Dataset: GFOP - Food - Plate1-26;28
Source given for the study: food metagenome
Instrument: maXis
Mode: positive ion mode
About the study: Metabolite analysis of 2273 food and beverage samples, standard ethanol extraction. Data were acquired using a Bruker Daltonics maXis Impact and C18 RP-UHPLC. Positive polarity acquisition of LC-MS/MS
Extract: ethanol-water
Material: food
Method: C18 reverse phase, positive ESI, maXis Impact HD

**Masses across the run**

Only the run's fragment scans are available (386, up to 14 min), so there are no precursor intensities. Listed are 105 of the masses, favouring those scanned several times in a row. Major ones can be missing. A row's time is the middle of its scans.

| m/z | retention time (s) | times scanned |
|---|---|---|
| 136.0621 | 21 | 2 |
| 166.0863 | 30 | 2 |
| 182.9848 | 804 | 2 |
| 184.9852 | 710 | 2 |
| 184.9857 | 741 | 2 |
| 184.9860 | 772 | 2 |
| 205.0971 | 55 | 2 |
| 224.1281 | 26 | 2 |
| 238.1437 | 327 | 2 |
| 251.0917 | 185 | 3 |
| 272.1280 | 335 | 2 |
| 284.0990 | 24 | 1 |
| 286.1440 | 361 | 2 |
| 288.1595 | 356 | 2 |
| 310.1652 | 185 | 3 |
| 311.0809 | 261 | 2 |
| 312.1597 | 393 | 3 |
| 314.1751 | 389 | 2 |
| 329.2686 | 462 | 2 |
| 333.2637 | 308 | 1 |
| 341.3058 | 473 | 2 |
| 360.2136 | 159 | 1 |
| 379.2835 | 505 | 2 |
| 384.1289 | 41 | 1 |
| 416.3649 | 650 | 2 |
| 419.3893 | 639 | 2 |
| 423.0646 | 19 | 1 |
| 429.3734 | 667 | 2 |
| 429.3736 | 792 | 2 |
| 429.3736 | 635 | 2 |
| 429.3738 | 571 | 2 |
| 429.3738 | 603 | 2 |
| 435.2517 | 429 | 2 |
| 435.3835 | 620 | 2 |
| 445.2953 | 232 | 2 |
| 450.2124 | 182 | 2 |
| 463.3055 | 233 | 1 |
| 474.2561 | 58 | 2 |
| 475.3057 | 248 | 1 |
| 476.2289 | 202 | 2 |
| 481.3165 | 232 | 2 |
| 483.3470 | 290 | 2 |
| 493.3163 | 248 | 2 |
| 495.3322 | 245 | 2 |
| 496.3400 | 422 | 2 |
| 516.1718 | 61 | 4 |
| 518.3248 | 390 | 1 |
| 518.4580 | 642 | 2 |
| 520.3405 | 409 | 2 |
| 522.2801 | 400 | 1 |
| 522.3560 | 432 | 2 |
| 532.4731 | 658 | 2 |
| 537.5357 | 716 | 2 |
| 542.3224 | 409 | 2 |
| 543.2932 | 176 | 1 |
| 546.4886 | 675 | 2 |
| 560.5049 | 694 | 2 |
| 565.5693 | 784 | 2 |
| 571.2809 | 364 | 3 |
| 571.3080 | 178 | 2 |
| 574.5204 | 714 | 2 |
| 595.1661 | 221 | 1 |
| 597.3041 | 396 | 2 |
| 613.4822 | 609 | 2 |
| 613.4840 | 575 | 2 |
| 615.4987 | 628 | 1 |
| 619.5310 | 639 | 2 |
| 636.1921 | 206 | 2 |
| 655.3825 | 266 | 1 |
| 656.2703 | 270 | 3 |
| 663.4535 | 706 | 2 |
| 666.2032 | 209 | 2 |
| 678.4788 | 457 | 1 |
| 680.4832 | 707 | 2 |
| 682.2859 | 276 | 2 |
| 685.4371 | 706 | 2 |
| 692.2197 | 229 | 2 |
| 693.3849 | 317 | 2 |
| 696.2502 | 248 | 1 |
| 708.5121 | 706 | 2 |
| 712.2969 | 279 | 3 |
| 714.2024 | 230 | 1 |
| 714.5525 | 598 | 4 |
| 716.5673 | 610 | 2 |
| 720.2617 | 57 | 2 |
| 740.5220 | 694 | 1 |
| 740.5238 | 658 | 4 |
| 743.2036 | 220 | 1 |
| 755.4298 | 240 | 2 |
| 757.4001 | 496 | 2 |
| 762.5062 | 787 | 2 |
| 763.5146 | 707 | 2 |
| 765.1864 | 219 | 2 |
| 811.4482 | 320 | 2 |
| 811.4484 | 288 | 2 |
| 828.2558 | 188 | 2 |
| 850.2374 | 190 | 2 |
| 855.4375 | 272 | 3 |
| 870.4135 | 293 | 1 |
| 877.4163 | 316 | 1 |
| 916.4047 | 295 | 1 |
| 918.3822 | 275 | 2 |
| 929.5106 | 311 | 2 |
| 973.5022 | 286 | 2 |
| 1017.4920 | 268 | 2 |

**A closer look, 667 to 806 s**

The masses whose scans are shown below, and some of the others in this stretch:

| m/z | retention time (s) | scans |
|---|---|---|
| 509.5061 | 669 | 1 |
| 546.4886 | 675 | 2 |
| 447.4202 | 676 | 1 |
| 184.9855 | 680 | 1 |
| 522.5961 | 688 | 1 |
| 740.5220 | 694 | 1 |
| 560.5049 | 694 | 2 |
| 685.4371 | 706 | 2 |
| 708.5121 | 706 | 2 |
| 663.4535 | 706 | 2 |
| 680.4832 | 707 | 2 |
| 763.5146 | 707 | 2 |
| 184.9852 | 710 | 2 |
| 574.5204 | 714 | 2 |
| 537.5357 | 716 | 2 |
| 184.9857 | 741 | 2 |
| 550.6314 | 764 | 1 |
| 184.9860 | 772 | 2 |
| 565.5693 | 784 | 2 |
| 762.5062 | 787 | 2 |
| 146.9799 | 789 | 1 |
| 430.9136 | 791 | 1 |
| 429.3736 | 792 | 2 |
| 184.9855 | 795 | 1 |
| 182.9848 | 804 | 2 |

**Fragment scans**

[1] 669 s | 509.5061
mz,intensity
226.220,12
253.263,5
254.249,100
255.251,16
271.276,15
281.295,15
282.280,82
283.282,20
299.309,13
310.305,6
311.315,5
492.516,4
Tentatively N-[2-(tetradecanoylamino)ethyl]hexadecanamide, CCCCCCCCCCCCCCCC(=O)NCCNC(=O)CCCCCCCCCCCCC or a related isomer (C32H64N2O2, [M+H]+).
Annotated peaks: m/z 282.280 C18H36NO+ | m/z 281.295 C18H37N2+ | m/z 254.249 C16H32NO+ | m/z 253.263 C16H33N2+

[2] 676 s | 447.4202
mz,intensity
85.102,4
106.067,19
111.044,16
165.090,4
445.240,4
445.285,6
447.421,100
Low-mass fragments fit 111.044 C6H7O2+, 85.102 C6H13+.

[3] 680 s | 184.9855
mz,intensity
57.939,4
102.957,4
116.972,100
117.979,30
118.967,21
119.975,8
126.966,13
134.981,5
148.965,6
Likely inorganic or metal-containing ion.

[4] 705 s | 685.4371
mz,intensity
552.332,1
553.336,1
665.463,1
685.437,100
Best ion formula, uncertain: C42H63NaO4P+. This ion alone may not settle the call.

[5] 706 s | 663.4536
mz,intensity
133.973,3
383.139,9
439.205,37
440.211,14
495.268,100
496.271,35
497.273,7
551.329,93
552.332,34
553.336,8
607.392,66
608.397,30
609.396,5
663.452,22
Putatively Tris(2,4-di-tert-butylphenyl)phosphate (C42H63O4P, [M+H]+): CC(C)(C)c1ccc(OP(=O)(Oc2ccc(C(C)(C)C)cc2C(C)(C)C)Oc2ccc(C(C)(C)C)cc2C(C)(C)C)c(C(C)(C)C)c1.
Annotated peaks: m/z 663.452 C42H64O4P+ (precursor) | m/z 607.392 C38H56O4P+ (loss of C4H8) | m/z 551.329 C34H48O4P+ | m/z 495.268 C30H40O4P+ | m/z 439.205 C26H32O4P+ | m/z 383.139 C22H24O4P+

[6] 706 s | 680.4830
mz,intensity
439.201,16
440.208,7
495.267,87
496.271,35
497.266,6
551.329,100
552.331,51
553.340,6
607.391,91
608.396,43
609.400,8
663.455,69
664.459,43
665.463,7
[M+NH4]+ of C42H63O4P, probably Tris(2,4-di-tert-butylphenyl)phosphate, CC(C)(C)c1ccc(OP(=O)(Oc2ccc(C(C)(C)C)cc2C(C)(C)C)Oc2ccc(C(C)(C)C)cc2C(C)(C)C)c(C(C)(C)C)c1.
Annotated peaks: m/z 664.459 C42H65O4P+• | m/z 663.455 C42H64O4P+ (loss of NH3) | m/z 607.391 C38H56O4P+ (loss of C4H11N) | m/z 551.329 C34H48O4P+ | m/z 495.267 C30H40O4P+ | m/z 439.201 C26H32O4P+
Chance of each structure for C42H63O4P [M+NH4]+: Tris(2,4-di-tert-butylphenyl)phosphate, CC(C)(C)c1ccc(OP(=O)(Oc2ccc(C(C)(C)C)cc2C(C)(C)C)Oc2ccc(C(C)(C)C)cc2C(C)(C)C)c(C(C)(C)C)c1, p=0.80 | something else, p=0.20

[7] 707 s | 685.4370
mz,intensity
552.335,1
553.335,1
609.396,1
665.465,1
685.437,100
Comes out with scan 5, and together they fit one molecule, C42H63O4P, as [M+H]+ there and [M+Na]+ here. So this ion is probably C42H63NaO4P+.

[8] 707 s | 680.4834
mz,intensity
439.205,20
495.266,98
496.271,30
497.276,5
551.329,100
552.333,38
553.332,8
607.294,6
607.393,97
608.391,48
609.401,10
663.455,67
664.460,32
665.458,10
[M+NH4]+ of C42H63O4P, probably Tris(2,4-di-tert-butylphenyl)phosphate, CC(C)(C)c1ccc(OP(=O)(Oc2ccc(C(C)(C)C)cc2C(C)(C)C)Oc2ccc(C(C)(C)C)cc2C(C)(C)C)c(C(C)(C)C)c1.
Annotated peaks: m/z 663.455 C42H64O4P+ (loss of NH3) | m/z 607.393 C38H56O4P+ (loss of C4H11N) | m/z 551.329 C34H48O4P+ | m/z 495.266 C30H40O4P+ | m/z 439.205 C26H32O4P+
Chance of each structure for C42H63O4P [M+NH4]+: Tris(2,4-di-tert-butylphenyl)phosphate, CC(C)(C)c1ccc(OP(=O)(Oc2ccc(C(C)(C)C)cc2C(C)(C)C)Oc2ccc(C(C)(C)C)cc2C(C)(C)C)c(C(C)(C)C)c1, p=0.80 | something else, p=0.20

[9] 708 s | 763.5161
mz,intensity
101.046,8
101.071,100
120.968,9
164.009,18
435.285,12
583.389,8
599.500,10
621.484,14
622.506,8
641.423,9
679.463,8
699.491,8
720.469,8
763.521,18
Low-mass fragments fit 101.071 C4H9N2O+.

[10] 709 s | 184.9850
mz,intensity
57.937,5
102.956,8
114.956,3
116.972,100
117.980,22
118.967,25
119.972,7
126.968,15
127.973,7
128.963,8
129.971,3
Likely inorganic or metal-containing ion.

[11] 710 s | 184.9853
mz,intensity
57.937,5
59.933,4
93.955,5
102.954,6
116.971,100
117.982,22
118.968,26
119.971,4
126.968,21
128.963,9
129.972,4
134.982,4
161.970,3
Likely inorganic or metal-containing ion.

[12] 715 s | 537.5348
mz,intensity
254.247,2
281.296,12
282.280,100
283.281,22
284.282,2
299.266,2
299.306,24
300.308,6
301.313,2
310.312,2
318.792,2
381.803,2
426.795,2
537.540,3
Tentatively N-[2-(hexadecanoylamino)ethyl]hexadecanamide, CCCCCCCCCCCCCCCC(=O)NCCNC(=O)CCCCCCCCCCCCCCC or a related isomer (C34H68N2O2, [M+H]+). Likely class: Fatty Acyls.
Annotated peaks: m/z 537.540 C34H69N2O2+ (precursor) | m/z 299.306 C18H39N2O+ | m/z 282.280 C18H36NO+ | m/z 281.296 C18H37N2+

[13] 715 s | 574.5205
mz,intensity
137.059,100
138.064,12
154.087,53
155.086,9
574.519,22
Tentatively CCCCCCCCCCCCCCCCCCCCCCCCCCCCC(=O)NCCc1ccc(O)c(O)c1 or a related isomer (C37H67NO3, [M+H]+). Likely class: Phenols.
Annotated peaks: m/z 574.519 C37H68NO3+ (precursor) | m/z 155.086 C12H11+ | m/z 154.087 C8H12NO2+ | m/z 137.059 C8H9O2+

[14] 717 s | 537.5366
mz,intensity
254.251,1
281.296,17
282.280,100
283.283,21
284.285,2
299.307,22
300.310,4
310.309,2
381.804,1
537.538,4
Tentatively N-[2-(hexadecanoylamino)ethyl]hexadecanamide, CCCCCCCCCCCCCCCC(=O)NCCNC(=O)CCCCCCCCCCCCCCC or a related isomer (C34H68N2O2, [M+H]+). Likely class: Fatty Acyls.
Annotated peaks: m/z 537.538 C34H69N2O2+ (precursor) | m/z 299.307 C18H39N2O+ | m/z 282.280 C18H36NO+ | m/z 281.296 C18H37N2+

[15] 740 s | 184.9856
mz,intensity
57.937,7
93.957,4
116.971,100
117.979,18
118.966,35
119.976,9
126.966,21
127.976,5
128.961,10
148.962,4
Likely inorganic or metal-containing ion.

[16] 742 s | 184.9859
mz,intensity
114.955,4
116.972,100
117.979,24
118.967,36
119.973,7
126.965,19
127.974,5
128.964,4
Likely inorganic or metal-containing ion.

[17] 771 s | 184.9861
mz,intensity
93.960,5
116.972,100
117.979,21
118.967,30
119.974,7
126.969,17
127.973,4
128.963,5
Likely inorganic or metal-containing ion.

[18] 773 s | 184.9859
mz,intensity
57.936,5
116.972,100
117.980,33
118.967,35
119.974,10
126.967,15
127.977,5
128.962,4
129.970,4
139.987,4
Likely inorganic or metal-containing ion.

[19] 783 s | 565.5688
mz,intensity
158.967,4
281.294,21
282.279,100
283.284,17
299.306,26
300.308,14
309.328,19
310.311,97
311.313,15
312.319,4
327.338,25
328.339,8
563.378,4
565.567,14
Tentatively N-[2-(hexadecanoylamino)ethyl]octadecanamide, CCCCCCCCCCCCCCCCCC(=O)NCCNC(=O)CCCCCCCCCCCCCCC or a related isomer (C36H72N2O2, [M+H]+).
Annotated peaks: m/z 565.567 C36H73N2O2+ (precursor) | m/z 327.338 C20H43N2O+ | m/z 310.311 C20H40NO+ | m/z 309.328 C20H41N2+ | m/z 299.306 C18H39N2O+ | m/z 282.279 C18H36NO+ | m/z 281.294 C18H37N2+

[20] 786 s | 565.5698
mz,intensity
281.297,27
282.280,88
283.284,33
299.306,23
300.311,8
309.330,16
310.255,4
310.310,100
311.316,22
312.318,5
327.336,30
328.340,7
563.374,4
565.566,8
Best ion formula, uncertain: C36H73N2O2+. This spectrum alone may not be enough to confirm it.
Annotated peaks: m/z 565.566 C36H73N2O2+ (precursor) | m/z 327.336 C20H43N2O+ | m/z 310.310 C20H40NO+ | m/z 299.306 C18H39N2O+ | m/z 282.280 C18H36NO+
Chance of each structure for C36H72N2O2 [M+H]+: N-[2-(hexadecanoylamino)ethyl]octadecanamide, CCCCCCCCCCCCCCCCCC(=O)NCCNC(=O)CCCCCCCCCCCCCCC, p=0.10 | CCCCCCCCCCCCCCCC(=O)NCCN(CC)C(=O)CCCCCCCCCCCCCCC (in silico), p=0.04 | something else, p=0.86

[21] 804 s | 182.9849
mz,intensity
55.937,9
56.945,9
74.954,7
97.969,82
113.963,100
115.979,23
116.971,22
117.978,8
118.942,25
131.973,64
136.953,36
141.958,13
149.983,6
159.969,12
Likely inorganic or metal-containing ion.

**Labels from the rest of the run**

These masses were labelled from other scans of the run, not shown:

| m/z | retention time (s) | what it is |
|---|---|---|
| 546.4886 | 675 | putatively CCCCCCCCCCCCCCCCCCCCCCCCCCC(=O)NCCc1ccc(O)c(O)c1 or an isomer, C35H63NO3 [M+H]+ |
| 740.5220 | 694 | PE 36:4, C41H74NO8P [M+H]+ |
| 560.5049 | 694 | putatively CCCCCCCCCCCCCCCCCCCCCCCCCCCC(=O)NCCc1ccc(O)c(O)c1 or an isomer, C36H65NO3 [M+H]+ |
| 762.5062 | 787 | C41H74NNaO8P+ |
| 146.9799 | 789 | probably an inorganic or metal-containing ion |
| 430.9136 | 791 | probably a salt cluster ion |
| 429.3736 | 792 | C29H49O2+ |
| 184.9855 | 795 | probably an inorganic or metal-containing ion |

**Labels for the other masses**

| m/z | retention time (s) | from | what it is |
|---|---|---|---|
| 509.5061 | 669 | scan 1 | tentatively N-[2-(tetradecanoylamino)ethyl]hexadecanamide or an isomer, C32H64N2O2 [M+H]+, usually a lab contaminant |
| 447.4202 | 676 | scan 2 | unlabelled |
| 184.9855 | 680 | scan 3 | probably an inorganic or metal-containing ion |
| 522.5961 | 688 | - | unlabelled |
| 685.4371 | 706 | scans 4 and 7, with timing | probably [M+Na]+ of the molecule that gives 663.4535 (putatively Tris(2,4-di-tert-butylphenyl)phosphate), usually a lab contaminant |
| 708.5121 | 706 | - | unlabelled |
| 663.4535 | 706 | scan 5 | putatively Tris(2,4-di-tert-butylphenyl)phosphate, C42H63O4P [M+H]+, usually a lab contaminant |
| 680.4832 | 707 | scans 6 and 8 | likely Tris(2,4-di-tert-butylphenyl)phosphate, C42H63O4P [M+NH4]+, usually a lab contaminant |
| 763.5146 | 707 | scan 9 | unlabelled |
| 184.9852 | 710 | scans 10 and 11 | probably an inorganic or metal-containing ion |
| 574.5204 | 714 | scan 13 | tentatively CCCCCCCCCCCCCCCCCCCCCCCCCCCCC(=O)NCCc1ccc(O)c(O)c1 or an isomer, C37H67NO3 [M+H]+ |
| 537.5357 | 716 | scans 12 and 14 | tentatively N-[2-(hexadecanoylamino)ethyl]hexadecanamide or an isomer, C34H68N2O2 [M+H]+, usually a lab contaminant |
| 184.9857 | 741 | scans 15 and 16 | probably an inorganic or metal-containing ion |
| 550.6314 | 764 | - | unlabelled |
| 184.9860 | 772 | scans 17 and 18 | probably an inorganic or metal-containing ion |
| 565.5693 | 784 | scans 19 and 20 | tentatively N-[2-(hexadecanoylamino)ethyl]octadecanamide or an isomer, C36H72N2O2 [M+H]+, usually a lab contaminant |
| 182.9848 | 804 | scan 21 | probably an inorganic or metal-containing ion |

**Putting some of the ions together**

- At 706 s, 2 masses probably come from one molecule, putatively Tris(2,4-di-tert-butylphenyl)phosphate (C42H63O4P), usually a lab contaminant: 663.4535 [M+H]+ and 685.4371 [M+Na]+.